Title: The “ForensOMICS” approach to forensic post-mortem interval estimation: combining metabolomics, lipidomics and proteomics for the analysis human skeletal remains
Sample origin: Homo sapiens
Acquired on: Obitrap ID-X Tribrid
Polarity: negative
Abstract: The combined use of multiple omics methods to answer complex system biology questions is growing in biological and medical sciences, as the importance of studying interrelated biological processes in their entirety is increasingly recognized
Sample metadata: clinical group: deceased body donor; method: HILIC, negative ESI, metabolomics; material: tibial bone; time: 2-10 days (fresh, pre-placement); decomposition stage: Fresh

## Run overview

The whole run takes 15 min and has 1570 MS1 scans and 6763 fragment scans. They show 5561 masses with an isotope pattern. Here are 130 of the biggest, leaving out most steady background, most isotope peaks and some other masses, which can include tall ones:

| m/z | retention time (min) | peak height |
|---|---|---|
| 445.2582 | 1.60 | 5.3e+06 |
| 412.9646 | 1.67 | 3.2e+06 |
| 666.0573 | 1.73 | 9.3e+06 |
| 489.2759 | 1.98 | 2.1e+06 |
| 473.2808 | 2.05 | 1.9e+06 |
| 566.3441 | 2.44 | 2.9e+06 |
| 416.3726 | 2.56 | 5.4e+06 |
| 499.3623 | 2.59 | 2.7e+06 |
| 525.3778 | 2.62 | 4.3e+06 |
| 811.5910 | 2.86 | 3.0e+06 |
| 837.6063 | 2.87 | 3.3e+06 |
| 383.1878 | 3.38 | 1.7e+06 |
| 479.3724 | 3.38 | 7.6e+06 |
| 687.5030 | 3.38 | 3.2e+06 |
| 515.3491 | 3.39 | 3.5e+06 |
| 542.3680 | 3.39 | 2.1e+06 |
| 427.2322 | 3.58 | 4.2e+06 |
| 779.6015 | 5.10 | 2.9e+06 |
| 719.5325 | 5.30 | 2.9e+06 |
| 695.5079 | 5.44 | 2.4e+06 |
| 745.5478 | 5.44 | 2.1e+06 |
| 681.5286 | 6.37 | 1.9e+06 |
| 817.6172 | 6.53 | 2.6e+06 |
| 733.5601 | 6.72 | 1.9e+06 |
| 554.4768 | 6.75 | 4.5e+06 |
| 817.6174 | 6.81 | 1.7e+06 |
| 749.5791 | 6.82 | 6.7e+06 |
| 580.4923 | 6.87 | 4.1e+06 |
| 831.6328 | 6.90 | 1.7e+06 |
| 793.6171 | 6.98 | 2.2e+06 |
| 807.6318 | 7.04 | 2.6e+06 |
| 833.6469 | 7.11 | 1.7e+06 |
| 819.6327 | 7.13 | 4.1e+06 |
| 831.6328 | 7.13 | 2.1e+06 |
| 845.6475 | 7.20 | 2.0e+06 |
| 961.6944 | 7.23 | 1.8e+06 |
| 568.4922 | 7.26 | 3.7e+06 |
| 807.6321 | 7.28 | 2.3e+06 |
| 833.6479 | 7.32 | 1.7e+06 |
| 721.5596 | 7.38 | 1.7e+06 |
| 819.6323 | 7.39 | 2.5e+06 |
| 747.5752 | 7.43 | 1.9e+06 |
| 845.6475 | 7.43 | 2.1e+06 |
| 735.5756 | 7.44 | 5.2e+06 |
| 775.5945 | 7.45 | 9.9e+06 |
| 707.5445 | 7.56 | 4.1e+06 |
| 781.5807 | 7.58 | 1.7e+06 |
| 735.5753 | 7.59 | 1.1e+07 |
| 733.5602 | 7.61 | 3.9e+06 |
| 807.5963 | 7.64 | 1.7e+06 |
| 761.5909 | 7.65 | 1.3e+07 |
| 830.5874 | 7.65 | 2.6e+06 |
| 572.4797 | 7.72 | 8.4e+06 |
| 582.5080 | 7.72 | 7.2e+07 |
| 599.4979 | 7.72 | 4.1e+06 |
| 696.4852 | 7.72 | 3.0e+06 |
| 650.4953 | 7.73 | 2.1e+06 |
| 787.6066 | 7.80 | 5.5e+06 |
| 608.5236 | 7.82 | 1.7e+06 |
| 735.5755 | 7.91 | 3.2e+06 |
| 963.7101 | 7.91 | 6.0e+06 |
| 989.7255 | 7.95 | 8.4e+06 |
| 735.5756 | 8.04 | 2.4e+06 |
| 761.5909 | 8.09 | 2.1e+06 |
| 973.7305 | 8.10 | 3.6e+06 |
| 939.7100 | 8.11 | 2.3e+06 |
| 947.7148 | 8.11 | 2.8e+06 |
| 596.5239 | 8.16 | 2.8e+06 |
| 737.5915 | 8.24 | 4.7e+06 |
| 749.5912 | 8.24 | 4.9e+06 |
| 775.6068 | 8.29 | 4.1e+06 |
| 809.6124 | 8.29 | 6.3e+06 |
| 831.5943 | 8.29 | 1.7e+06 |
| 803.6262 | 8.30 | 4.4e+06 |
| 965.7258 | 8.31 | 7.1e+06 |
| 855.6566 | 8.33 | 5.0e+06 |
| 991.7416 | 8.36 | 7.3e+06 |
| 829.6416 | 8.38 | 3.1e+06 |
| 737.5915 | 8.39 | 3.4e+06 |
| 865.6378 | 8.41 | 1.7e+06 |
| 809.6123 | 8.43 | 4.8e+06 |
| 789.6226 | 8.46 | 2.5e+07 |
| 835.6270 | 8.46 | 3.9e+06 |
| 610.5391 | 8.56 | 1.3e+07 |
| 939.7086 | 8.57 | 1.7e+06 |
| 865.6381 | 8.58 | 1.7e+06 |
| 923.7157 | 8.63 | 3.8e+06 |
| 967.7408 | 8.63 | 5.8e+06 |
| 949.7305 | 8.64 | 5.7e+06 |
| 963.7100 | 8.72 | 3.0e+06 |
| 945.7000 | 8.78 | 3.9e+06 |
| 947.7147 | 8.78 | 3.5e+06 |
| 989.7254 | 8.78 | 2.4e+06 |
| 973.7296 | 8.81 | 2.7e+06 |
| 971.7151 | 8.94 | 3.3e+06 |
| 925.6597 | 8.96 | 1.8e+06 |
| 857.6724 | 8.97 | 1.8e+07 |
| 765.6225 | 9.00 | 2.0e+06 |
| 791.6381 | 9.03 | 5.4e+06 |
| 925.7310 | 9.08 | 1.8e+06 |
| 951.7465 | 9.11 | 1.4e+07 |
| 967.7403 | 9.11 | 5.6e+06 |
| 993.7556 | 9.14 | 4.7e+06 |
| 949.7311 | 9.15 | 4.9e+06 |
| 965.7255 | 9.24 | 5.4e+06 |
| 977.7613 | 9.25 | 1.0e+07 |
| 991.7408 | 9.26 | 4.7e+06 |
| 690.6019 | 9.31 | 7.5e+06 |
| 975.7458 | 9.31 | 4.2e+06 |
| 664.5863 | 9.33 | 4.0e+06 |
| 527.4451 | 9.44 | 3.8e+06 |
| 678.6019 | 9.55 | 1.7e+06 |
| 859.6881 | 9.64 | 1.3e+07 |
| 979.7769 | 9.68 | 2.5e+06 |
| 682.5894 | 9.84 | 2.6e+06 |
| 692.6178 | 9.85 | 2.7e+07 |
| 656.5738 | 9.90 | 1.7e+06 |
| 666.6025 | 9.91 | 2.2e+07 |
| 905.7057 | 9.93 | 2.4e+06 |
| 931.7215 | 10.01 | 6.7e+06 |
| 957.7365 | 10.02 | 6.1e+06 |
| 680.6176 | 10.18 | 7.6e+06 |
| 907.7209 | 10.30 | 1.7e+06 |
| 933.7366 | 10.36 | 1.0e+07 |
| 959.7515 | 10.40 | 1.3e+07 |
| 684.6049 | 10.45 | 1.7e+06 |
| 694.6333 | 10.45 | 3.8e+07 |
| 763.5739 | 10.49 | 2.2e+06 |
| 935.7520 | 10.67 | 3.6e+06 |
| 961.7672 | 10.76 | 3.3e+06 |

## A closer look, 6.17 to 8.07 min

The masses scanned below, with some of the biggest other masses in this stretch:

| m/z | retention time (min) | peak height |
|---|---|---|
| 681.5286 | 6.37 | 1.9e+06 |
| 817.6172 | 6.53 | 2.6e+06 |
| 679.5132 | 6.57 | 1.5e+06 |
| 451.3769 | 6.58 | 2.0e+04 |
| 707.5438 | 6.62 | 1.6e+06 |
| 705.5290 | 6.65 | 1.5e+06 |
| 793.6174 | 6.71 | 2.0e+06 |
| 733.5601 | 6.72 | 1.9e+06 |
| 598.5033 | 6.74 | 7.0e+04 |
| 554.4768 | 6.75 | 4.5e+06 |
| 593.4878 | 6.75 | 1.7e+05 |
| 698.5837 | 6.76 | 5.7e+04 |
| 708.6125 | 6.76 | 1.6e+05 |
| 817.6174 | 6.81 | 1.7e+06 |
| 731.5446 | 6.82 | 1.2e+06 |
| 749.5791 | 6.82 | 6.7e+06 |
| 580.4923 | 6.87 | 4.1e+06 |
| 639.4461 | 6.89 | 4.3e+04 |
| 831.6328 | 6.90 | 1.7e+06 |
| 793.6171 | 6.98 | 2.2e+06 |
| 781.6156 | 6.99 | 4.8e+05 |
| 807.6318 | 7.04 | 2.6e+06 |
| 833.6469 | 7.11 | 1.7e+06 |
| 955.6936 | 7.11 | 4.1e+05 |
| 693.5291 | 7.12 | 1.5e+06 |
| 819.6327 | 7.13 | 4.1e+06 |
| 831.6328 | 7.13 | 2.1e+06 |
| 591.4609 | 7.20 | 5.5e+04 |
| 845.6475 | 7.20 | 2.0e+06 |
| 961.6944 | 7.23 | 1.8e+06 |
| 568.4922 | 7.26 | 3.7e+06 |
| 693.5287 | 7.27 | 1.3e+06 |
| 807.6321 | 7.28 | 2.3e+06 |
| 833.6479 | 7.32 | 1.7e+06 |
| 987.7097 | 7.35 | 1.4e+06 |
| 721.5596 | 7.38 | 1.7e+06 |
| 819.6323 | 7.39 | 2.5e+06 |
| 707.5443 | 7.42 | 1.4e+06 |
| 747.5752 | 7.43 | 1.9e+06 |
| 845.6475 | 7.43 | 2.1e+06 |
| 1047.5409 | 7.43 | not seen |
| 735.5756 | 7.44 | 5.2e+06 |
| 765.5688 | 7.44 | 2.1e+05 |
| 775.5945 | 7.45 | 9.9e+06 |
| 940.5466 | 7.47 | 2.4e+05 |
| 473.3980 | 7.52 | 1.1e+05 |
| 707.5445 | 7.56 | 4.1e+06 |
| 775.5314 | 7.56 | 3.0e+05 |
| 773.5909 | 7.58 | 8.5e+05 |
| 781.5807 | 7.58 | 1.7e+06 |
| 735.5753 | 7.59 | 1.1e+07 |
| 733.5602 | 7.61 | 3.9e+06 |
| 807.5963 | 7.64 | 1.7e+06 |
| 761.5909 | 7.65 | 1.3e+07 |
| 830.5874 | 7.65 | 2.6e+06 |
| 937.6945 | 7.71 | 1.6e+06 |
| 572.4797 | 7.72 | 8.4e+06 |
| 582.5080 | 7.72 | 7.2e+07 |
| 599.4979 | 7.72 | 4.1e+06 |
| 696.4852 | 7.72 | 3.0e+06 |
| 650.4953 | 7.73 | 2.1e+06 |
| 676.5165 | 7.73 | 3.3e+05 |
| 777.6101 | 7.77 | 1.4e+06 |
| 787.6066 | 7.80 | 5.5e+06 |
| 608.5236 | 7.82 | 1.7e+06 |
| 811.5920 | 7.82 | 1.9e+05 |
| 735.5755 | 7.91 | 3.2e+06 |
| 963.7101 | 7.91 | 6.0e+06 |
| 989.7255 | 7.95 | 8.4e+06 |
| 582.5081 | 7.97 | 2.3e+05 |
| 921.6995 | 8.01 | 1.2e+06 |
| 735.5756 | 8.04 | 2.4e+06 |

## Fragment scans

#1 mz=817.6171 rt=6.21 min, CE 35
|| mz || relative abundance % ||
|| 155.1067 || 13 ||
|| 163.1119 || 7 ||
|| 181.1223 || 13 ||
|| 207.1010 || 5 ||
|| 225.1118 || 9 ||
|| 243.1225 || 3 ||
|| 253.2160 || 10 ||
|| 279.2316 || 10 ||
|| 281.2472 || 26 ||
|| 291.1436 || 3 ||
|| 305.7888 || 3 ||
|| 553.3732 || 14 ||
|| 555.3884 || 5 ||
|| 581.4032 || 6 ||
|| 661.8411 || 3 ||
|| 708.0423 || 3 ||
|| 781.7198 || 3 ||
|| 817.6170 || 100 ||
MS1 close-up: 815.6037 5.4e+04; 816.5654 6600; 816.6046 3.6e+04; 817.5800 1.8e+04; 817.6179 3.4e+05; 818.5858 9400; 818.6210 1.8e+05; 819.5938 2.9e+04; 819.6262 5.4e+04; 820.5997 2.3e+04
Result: Tentative composition C49H85O9-.
Peaks: 817.6170 = C49H85O9- precursor; 581.4032 = C33H57O8-; 555.3884 = C31H55O8-; 553.3732 = C31H53O8-; 291.1436 = C13H23O7-; 281.2472 = C18H33O2-; 279.2316 = C18H31O2-; 253.2160 = C16H29O2-; 243.1225 = C12H19O5-; 225.1118 = C12H17O4-; 207.1010 = C12H15O3-; 181.1223 = C11H17O2-; 163.1119 = C11H15O-; 155.1067 = C9H15O2-

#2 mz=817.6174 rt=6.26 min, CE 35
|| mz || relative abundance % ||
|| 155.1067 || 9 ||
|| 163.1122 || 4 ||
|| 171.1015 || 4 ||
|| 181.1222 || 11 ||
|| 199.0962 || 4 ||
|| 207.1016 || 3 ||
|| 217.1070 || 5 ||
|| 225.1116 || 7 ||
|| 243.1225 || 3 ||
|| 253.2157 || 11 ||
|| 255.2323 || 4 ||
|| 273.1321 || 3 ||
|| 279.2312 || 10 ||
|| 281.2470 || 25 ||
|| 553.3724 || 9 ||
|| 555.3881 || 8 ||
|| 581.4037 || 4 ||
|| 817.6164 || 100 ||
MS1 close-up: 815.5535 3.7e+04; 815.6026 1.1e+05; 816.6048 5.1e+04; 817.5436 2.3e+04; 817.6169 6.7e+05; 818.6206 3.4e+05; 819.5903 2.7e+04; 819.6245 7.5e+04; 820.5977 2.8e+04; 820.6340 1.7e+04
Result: Tentative composition C49H85O9-.
Peaks: 817.6164 = C49H85O9- precursor; 581.4037 = C33H57O8-; 555.3881 = C31H55O8-; 553.3724 = C31H53O8-; 281.2470 = C18H33O2-; 279.2312 = C18H31O2-; 273.1321 = C13H21O6-; 255.2323 = C16H31O2-; 253.2157 = C16H29O2-; 243.1225 = C12H19O5-; 225.1116 = C12H17O4-; 217.1070 = C10H17O5-; 207.1016 = C12H15O3-; 199.0962 = C10H15O4-; 181.1222 = C11H17O2-; 171.1015 = C9H15O3-; 163.1122 = C11H15O-; 155.1067 = C9H15O2-

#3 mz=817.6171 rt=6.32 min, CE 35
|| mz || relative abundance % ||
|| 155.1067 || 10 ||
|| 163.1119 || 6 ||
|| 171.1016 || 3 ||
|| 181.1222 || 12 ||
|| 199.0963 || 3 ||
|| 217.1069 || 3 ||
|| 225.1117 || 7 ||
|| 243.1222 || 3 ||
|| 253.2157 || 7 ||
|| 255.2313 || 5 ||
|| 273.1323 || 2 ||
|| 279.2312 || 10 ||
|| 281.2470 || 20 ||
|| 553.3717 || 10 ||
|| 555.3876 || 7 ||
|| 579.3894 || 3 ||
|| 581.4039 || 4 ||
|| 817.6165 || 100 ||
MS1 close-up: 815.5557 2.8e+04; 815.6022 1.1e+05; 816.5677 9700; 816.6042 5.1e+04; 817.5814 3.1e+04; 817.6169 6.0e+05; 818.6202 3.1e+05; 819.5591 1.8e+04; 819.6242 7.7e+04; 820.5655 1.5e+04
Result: Tentative composition C49H85O9-.
Peaks: 817.6165 = C49H85O9- precursor; 581.4039 = C33H57O8-; 579.3894 = C33H55O8-; 555.3876 = C31H55O8-; 553.3717 = C31H53O8-; 281.2470 = C18H33O2-; 279.2312 = C18H31O2-; 273.1323 = C13H21O6-; 255.2313 = C16H31O2-; 253.2157 = C16H29O2-; 243.1222 = C12H19O5-; 225.1117 = C12H17O4-; 217.1069 = C10H17O5-; 199.0963 = C10H15O4-; 181.1222 = C11H17O2-; 171.1016 = C9H15O3-; 163.1119 = C11H15O-; 155.1067 = C9H15O2-

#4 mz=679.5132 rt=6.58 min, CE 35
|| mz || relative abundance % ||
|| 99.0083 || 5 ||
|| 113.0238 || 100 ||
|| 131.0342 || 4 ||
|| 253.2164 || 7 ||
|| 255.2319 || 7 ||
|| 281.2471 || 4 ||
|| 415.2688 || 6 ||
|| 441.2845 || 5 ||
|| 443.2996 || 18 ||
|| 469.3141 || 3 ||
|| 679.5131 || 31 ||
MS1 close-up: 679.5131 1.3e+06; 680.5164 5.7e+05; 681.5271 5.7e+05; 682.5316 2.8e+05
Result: Likely formula C40H72O8 ([M-H]-, ion C40H71O8-). (p = 0.96). Class: Glycerolipids.
Peaks: 679.5131 = C40H71O8- precursor; 443.2996 = C24H43O7-; 441.2845 = C24H41O7-; 415.2688 = C22H39O7-; 255.2319 = C16H31O2-; 253.2164 = C16H29O2-; 131.0342 = C5H7O4-; 113.0238 = C5H5O3-; 99.0083 = C4H3O3-

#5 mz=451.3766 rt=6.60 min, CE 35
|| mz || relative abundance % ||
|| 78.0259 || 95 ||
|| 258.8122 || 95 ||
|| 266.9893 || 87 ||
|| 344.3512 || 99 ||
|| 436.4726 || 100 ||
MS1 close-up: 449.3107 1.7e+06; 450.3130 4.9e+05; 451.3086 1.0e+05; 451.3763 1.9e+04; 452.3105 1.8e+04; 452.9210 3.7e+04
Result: Tentative composition C28H51O4-. A better scan would help confirm this. Much of the strong signal is not assigned to this ion. The spectrum may be mixed.

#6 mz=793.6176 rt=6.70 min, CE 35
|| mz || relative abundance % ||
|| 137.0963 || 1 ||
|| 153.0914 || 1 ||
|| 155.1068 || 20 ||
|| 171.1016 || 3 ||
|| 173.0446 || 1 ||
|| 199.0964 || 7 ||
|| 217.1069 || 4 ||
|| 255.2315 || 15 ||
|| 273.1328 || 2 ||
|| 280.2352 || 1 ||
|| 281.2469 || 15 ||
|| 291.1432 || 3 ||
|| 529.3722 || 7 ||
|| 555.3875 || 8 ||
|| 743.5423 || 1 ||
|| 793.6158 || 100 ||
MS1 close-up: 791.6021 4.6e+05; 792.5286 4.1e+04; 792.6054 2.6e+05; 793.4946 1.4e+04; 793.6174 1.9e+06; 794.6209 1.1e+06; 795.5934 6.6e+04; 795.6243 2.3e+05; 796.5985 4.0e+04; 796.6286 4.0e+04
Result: Tentative composition C47H85O9-.
Peaks: 793.6158 = C47H85O9- precursor; 555.3875 = C31H55O8-; 529.3722 = C29H53O8-; 291.1432 = C13H23O7-; 281.2469 = C18H33O2-; 273.1328 = C13H21O6-; 255.2315 = C16H31O2-; 217.1069 = C10H17O5-; 199.0964 = C10H15O4-; 171.1016 = C9H15O3-; 155.1068 = C9H15O2-; 153.0914 = C9H13O2-; 137.0963 = C9H13O-

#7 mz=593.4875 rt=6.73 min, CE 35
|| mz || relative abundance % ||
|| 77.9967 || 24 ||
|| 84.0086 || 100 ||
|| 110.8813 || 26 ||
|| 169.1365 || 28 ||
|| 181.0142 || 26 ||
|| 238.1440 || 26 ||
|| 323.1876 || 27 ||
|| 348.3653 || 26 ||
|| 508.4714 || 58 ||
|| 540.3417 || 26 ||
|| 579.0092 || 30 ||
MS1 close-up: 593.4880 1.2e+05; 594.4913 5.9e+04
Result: Candidate ion formulas, none certain: C35H65N2O5-, score 0.16. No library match.

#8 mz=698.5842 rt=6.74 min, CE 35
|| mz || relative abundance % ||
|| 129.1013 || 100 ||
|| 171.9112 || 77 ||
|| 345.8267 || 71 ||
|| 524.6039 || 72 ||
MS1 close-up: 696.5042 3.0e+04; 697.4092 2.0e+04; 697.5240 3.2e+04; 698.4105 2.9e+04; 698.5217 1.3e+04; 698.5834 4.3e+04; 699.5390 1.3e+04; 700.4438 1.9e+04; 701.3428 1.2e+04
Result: Reads as inorganic or metal-containing ion. (p = 0.65)

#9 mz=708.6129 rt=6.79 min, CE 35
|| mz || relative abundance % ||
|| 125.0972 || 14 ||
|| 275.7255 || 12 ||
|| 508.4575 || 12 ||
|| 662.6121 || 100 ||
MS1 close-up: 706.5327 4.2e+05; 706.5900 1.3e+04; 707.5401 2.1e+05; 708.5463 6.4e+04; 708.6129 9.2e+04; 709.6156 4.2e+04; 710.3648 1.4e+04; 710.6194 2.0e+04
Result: Probably Cer 42:2;O3, C42H81NO4, as [M+HCOO]-. (p = 0.72).
Peaks: 662.6121 = C42H80NO4- (CH2O2 lost); 125.0972 = C8H13O-

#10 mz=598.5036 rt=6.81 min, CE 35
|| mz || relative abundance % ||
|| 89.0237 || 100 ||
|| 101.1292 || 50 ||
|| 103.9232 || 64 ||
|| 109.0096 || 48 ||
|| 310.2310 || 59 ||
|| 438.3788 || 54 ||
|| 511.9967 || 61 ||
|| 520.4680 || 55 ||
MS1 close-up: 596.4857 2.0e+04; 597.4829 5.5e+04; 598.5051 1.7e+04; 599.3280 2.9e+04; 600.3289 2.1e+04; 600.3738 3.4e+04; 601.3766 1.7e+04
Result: Tentative composition C35H68NO6-. A better scan would help confirm this.

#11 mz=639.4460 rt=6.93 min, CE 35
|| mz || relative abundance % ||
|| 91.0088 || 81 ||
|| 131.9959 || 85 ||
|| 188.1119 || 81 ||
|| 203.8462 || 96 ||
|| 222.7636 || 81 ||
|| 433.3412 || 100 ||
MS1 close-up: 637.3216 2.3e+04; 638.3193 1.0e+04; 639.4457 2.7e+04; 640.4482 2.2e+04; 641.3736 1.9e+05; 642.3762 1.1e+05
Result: Tentative composition C36H63O9-. A better scan would help confirm this. Much of the strong signal is not assigned to this ion.

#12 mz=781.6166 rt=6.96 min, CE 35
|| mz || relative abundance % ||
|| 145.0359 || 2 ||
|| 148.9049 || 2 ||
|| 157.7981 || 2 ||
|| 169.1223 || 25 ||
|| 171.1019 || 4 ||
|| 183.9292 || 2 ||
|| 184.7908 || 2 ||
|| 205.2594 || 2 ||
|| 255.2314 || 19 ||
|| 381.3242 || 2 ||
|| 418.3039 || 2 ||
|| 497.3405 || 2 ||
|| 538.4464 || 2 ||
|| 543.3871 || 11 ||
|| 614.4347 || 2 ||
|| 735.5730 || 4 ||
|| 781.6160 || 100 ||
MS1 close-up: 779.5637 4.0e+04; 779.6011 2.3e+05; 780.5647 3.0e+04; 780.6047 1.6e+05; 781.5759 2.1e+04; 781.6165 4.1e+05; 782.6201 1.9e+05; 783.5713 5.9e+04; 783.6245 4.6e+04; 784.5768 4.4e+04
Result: Tentative composition C46H83O9-.

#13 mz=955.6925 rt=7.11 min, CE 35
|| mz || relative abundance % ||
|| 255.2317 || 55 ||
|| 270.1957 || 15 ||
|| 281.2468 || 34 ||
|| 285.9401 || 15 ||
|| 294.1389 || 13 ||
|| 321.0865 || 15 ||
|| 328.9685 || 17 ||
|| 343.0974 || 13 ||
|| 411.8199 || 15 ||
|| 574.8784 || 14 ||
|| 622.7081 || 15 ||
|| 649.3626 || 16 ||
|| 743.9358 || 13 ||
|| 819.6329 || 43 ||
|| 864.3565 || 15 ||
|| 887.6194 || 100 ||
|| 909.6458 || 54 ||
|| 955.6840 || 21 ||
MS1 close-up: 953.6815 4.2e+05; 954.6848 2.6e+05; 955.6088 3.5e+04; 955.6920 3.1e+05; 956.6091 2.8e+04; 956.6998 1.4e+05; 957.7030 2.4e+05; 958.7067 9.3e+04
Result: Precursor loses C2H6O to 909.6458. No confident formula. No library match.

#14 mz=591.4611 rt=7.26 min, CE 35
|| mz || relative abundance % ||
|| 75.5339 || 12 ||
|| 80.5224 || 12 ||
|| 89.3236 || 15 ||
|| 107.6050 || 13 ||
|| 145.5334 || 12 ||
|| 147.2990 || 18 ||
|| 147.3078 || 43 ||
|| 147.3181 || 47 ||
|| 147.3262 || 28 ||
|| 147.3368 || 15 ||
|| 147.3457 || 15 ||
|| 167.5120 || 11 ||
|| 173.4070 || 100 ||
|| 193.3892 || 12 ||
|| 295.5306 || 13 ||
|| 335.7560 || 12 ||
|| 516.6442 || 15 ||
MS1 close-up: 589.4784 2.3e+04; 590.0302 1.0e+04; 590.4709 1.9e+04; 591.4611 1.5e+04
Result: The ion is C36H63O6-. A better scan would help confirm this. Much of the strong signal is not assigned to this ion.

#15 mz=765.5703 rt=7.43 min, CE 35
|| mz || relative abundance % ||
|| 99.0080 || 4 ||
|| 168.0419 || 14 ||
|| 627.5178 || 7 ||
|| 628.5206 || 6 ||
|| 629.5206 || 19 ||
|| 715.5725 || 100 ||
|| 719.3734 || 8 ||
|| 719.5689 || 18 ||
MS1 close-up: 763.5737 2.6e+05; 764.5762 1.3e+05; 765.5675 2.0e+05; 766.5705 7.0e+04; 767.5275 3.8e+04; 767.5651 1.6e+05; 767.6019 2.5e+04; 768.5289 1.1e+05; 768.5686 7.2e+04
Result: Tentatively the lipid SM 36:1;O2 (C41H83N2O6P, [M+Cl]-). (p = 0.63).
Peaks: 99.0080 = C4H3O3-

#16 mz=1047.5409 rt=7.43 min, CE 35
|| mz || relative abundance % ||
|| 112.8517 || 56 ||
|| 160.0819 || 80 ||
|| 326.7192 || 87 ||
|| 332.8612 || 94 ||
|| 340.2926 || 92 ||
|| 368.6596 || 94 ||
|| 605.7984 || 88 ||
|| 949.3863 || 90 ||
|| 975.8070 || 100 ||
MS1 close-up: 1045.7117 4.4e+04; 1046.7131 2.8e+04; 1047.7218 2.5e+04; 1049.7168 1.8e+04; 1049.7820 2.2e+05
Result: Tentative composition C51H83O22-. Much of the strong signal is not assigned to this ion.

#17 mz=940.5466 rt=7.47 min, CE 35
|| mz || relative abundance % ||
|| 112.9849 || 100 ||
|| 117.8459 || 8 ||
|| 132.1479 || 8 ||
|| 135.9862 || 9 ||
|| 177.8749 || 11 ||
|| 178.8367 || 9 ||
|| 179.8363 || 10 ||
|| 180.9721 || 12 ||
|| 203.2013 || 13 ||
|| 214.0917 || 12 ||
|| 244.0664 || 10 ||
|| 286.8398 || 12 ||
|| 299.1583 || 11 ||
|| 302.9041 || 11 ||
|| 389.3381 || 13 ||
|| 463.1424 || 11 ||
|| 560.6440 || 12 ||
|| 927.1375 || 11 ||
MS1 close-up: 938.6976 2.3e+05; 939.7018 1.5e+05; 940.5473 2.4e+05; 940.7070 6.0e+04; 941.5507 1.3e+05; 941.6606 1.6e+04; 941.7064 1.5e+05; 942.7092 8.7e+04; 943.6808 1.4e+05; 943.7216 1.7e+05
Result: Tentative composition C52H78NO14-. A better scan would help confirm this. Much of the strong signal is not assigned to this ion.

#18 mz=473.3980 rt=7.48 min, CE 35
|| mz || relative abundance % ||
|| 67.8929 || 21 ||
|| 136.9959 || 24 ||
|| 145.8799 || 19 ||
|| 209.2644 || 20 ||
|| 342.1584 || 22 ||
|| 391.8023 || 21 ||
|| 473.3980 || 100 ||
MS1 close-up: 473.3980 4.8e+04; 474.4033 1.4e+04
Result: Tentative composition C31H53O3-. Another ion of the same compound would help confirm this. Much of the strong signal is not assigned to this ion.

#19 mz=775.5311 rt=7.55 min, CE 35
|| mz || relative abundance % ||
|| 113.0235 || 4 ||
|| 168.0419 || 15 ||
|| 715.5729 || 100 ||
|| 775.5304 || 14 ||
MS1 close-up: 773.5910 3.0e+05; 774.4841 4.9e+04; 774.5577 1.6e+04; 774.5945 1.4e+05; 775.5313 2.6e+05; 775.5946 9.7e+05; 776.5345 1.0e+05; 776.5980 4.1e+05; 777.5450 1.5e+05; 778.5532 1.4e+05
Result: The ion is C43H76NaO10-. Another ion of the same compound would help confirm this. Much of the strong signal is not assigned to this ion. The spectrum may be mixed.

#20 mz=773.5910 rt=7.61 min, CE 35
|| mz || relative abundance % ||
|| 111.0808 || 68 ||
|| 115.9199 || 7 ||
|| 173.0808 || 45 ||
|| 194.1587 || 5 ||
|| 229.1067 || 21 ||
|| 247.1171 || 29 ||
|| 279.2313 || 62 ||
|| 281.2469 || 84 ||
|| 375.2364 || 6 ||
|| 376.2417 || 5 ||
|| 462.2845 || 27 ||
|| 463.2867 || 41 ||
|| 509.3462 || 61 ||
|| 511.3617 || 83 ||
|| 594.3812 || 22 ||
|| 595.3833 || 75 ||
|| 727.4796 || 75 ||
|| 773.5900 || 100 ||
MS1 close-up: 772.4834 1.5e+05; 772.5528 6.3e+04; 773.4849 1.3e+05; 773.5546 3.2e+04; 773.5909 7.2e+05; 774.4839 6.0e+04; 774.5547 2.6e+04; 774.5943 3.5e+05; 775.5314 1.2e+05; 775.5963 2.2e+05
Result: Tentative composition C47H81O8-.
Peaks: 773.5900 = C47H81O8- precursor; 511.3617 = C29H51O7-; 509.3462 = C29H49O7-; 375.2364 = C19H35O7-; 281.2469 = C18H33O2-; 279.2313 = C18H31O2-; 247.1171 = C11H19O6-; 229.1067 = C11H17O5-; 173.0808 = C8H13O4-; 111.0808 = C7H11O-

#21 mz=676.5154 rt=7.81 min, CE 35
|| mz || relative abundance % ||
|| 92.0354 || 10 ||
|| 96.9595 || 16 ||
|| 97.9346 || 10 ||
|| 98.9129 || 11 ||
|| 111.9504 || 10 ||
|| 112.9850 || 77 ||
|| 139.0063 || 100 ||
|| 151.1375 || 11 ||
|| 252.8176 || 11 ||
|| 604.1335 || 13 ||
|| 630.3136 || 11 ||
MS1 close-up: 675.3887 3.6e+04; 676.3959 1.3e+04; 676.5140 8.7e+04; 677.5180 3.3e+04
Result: The ion is C38H71NNaO7-. Another ion of the same compound would help confirm this. Much of the strong signal is not assigned to this ion.

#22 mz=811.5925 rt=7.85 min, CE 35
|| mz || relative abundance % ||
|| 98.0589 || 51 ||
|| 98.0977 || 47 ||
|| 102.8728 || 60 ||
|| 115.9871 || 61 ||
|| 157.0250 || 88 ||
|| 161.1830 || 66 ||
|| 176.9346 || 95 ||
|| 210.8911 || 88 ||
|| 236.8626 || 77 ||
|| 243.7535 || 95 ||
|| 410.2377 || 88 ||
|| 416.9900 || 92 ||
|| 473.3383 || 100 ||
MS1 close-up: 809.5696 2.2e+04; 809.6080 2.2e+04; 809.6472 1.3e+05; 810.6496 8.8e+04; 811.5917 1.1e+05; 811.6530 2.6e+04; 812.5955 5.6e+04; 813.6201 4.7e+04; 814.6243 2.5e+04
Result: Tentative composition C43H85N2NaO8P-. Another ion of the same compound would help confirm this.

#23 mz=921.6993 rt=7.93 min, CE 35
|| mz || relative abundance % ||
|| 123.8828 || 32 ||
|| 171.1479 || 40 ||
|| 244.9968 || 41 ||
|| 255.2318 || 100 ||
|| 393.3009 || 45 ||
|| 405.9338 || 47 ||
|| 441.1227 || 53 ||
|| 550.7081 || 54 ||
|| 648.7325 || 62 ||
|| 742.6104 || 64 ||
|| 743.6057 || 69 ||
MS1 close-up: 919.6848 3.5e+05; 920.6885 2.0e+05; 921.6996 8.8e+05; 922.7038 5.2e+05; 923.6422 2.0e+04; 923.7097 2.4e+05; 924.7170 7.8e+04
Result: Tentative composition C61H93O6-.

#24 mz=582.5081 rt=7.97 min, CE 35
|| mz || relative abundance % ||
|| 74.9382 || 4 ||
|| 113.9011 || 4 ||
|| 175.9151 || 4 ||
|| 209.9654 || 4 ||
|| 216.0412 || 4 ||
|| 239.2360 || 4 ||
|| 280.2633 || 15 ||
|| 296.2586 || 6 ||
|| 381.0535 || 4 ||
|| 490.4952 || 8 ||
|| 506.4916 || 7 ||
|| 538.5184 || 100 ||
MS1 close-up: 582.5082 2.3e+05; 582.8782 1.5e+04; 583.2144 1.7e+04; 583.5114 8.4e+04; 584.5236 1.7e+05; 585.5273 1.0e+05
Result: Tentative composition C35H68NO5-. (p = 0.86).
Peaks: 538.5184 = C34H68NO3- (CO2 lost); 506.4916 = C33H64NO2- (C2H4O3 lost); 490.4952 = C33H64NO- (C2H4O4 lost); 296.2586 = C18H34NO2-; 280.2633 = C18H34NO-; 239.2360 = C16H31O-

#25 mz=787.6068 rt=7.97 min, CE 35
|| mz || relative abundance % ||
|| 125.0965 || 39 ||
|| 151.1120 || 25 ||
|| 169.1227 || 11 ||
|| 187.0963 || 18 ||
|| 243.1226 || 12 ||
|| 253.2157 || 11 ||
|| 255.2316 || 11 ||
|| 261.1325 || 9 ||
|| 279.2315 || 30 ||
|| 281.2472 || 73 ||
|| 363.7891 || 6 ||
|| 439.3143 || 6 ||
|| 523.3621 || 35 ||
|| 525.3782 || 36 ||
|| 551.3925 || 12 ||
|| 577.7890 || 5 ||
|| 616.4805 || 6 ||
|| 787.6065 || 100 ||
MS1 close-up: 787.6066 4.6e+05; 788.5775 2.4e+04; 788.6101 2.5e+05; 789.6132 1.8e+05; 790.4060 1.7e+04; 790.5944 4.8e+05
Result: Tentative composition C48H83O8-.
Peaks: 787.6065 = C48H83O8- precursor; 551.3925 = C32H55O7-; 525.3782 = C30H53O7-; 523.3621 = C30H51O7-; 281.2472 = C18H33O2-; 279.2315 = C18H31O2-; 261.1325 = C12H21O6-; 255.2316 = C16H31O2-; 253.2157 = C16H29O2-; 243.1226 = C12H19O5-; 187.0963 = C9H15O4-; 169.1227 = C10H17O2-; 151.1120 = C10H15O-; 125.0965 = C8H13O-

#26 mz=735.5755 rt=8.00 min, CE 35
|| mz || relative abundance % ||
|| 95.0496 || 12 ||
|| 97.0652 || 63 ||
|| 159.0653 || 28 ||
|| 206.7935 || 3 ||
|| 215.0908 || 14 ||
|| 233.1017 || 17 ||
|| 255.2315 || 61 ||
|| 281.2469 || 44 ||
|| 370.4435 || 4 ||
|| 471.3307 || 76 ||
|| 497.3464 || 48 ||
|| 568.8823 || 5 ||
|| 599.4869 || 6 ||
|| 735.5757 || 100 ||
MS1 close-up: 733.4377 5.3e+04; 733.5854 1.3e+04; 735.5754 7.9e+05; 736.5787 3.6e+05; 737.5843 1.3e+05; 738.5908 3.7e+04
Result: Tentative composition C44H79O8-.
Peaks: 735.5757 = C44H79O8- precursor; 599.4869 = C35H67O7- (C9H12O lost); 497.3464 = C28H49O7-; 471.3307 = C26H47O7-; 281.2469 = C18H33O2-; 255.2315 = C16H31O2-; 233.1017 = C10H17O6-; 215.0908 = C10H15O5-; 159.0653 = C7H11O4-; 97.0652 = C6H9O-; 95.0496 = C6H7O-

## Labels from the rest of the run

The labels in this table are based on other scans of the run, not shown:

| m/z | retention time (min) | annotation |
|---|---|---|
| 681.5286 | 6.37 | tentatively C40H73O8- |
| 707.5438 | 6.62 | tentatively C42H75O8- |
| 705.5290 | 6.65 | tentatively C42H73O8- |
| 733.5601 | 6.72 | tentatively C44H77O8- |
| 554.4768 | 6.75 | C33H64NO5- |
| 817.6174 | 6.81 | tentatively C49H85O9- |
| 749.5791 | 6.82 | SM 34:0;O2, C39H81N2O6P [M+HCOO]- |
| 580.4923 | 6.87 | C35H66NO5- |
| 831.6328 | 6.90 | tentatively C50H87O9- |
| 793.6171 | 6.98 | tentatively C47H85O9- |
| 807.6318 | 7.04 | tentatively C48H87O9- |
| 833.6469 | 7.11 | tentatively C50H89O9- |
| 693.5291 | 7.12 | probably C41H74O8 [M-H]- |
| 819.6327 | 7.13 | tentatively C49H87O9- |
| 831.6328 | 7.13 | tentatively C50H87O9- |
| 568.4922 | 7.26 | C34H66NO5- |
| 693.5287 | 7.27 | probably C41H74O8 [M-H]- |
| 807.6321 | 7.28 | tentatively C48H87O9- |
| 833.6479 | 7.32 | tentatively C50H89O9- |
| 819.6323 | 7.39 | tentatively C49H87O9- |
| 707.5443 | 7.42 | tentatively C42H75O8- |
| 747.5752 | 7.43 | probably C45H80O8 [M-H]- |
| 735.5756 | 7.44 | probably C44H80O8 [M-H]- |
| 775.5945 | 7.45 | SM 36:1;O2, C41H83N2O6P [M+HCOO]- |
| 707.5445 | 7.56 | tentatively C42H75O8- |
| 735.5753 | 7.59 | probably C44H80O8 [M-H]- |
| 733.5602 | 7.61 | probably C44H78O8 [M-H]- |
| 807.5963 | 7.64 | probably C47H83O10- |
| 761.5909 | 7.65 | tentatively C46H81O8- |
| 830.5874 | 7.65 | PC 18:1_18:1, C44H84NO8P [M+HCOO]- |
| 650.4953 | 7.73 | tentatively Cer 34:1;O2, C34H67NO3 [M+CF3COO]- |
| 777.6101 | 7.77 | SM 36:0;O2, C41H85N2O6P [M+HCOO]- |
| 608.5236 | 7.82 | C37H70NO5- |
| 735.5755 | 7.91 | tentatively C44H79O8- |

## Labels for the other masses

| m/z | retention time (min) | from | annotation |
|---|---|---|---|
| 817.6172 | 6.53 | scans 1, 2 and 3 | tentatively C49H85O9- |
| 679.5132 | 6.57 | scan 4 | probably C40H72O8 [M-H]- |
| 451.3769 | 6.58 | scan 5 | tentatively C28H51O4- (the spectrum may be mixed) |
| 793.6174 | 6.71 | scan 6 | tentatively C47H85O9- |
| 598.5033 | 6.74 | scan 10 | tentatively C35H68NO6- |
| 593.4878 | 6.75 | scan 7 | unknown |
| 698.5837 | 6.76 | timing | probably [M+Cl]- of the molecule that gives 708.6125 (likely Cer 42:2;O3) |
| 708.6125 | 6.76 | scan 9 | likely Cer 42:2;O3, C42H81NO4 [M+HCOO]- |
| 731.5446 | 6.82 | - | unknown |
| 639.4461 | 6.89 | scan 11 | tentatively C36H63O9- (the spectrum may be mixed) |
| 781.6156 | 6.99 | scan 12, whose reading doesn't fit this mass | unknown |
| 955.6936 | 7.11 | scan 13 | unknown |
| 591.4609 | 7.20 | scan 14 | probably C36H63O6- (the spectrum may be mixed) |
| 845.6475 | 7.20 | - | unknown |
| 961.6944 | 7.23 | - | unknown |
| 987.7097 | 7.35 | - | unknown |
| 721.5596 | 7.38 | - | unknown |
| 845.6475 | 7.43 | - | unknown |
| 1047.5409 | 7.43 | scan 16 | tentatively C51H83O22- (the spectrum may be mixed) (not in the survey scan, so doubtful) |
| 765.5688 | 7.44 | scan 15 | tentatively SM 36:1;O2, C41H83N2O6P [M+Cl]- |
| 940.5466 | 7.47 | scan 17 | tentatively C52H78NO14- (the spectrum may be mixed) |
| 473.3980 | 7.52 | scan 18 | tentatively C31H53O3- (the spectrum may be mixed) |
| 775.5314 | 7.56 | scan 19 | probably C43H76NaO10- (the spectrum may be mixed) |
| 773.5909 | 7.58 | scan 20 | tentatively C47H81O8- |
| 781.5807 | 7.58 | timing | probably [M+HCOO]- of the molecule that gives 735.5753 (C44H80O8) |
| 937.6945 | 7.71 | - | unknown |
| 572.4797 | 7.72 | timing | probably [M+Cl]- of the molecule that gives 650.4953 (tentatively Cer 34:1;O2) |
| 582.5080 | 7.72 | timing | probably [M+HCOO]- of the molecule that gives 650.4953 (tentatively Cer 34:1;O2) |
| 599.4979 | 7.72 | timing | probably [M+NO3]- of the molecule that gives 650.4953 (tentatively Cer 34:1;O2) |
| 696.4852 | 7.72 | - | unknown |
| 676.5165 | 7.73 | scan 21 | probably C38H71NNaO7- (the spectrum may be mixed) |
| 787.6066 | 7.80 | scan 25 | tentatively C48H83O8- |
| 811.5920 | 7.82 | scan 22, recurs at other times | tentatively C43H85N2NaO8P- (perhaps background, or a peak's tail) |
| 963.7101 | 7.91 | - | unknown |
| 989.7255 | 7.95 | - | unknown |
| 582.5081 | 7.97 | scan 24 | tentatively C35H68NO5- |
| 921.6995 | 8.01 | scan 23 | tentatively C61H93O6- |
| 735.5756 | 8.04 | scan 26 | tentatively C44H79O8- |

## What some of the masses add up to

- At 6.76 min, 2 masses probably come from one molecule, likely Cer 42:2;O3 (C42H81NO4): 708.6125 [M+HCOO]- and 698.5837 [M+Cl]-.
- At 7.59 min, 2 masses probably come from one molecule, C44H80O8: 735.5753 [M-H]- and 781.5807 [M+HCOO]-.
- At 7.73 min, 4 masses probably come from one molecule, tentatively Cer 34:1;O2 (C34H67NO3): 650.4953 [M+CF3COO]-, 582.5080 [M+HCOO]-, 572.4797 [M+Cl]- and 599.4979 [M+NO3]-.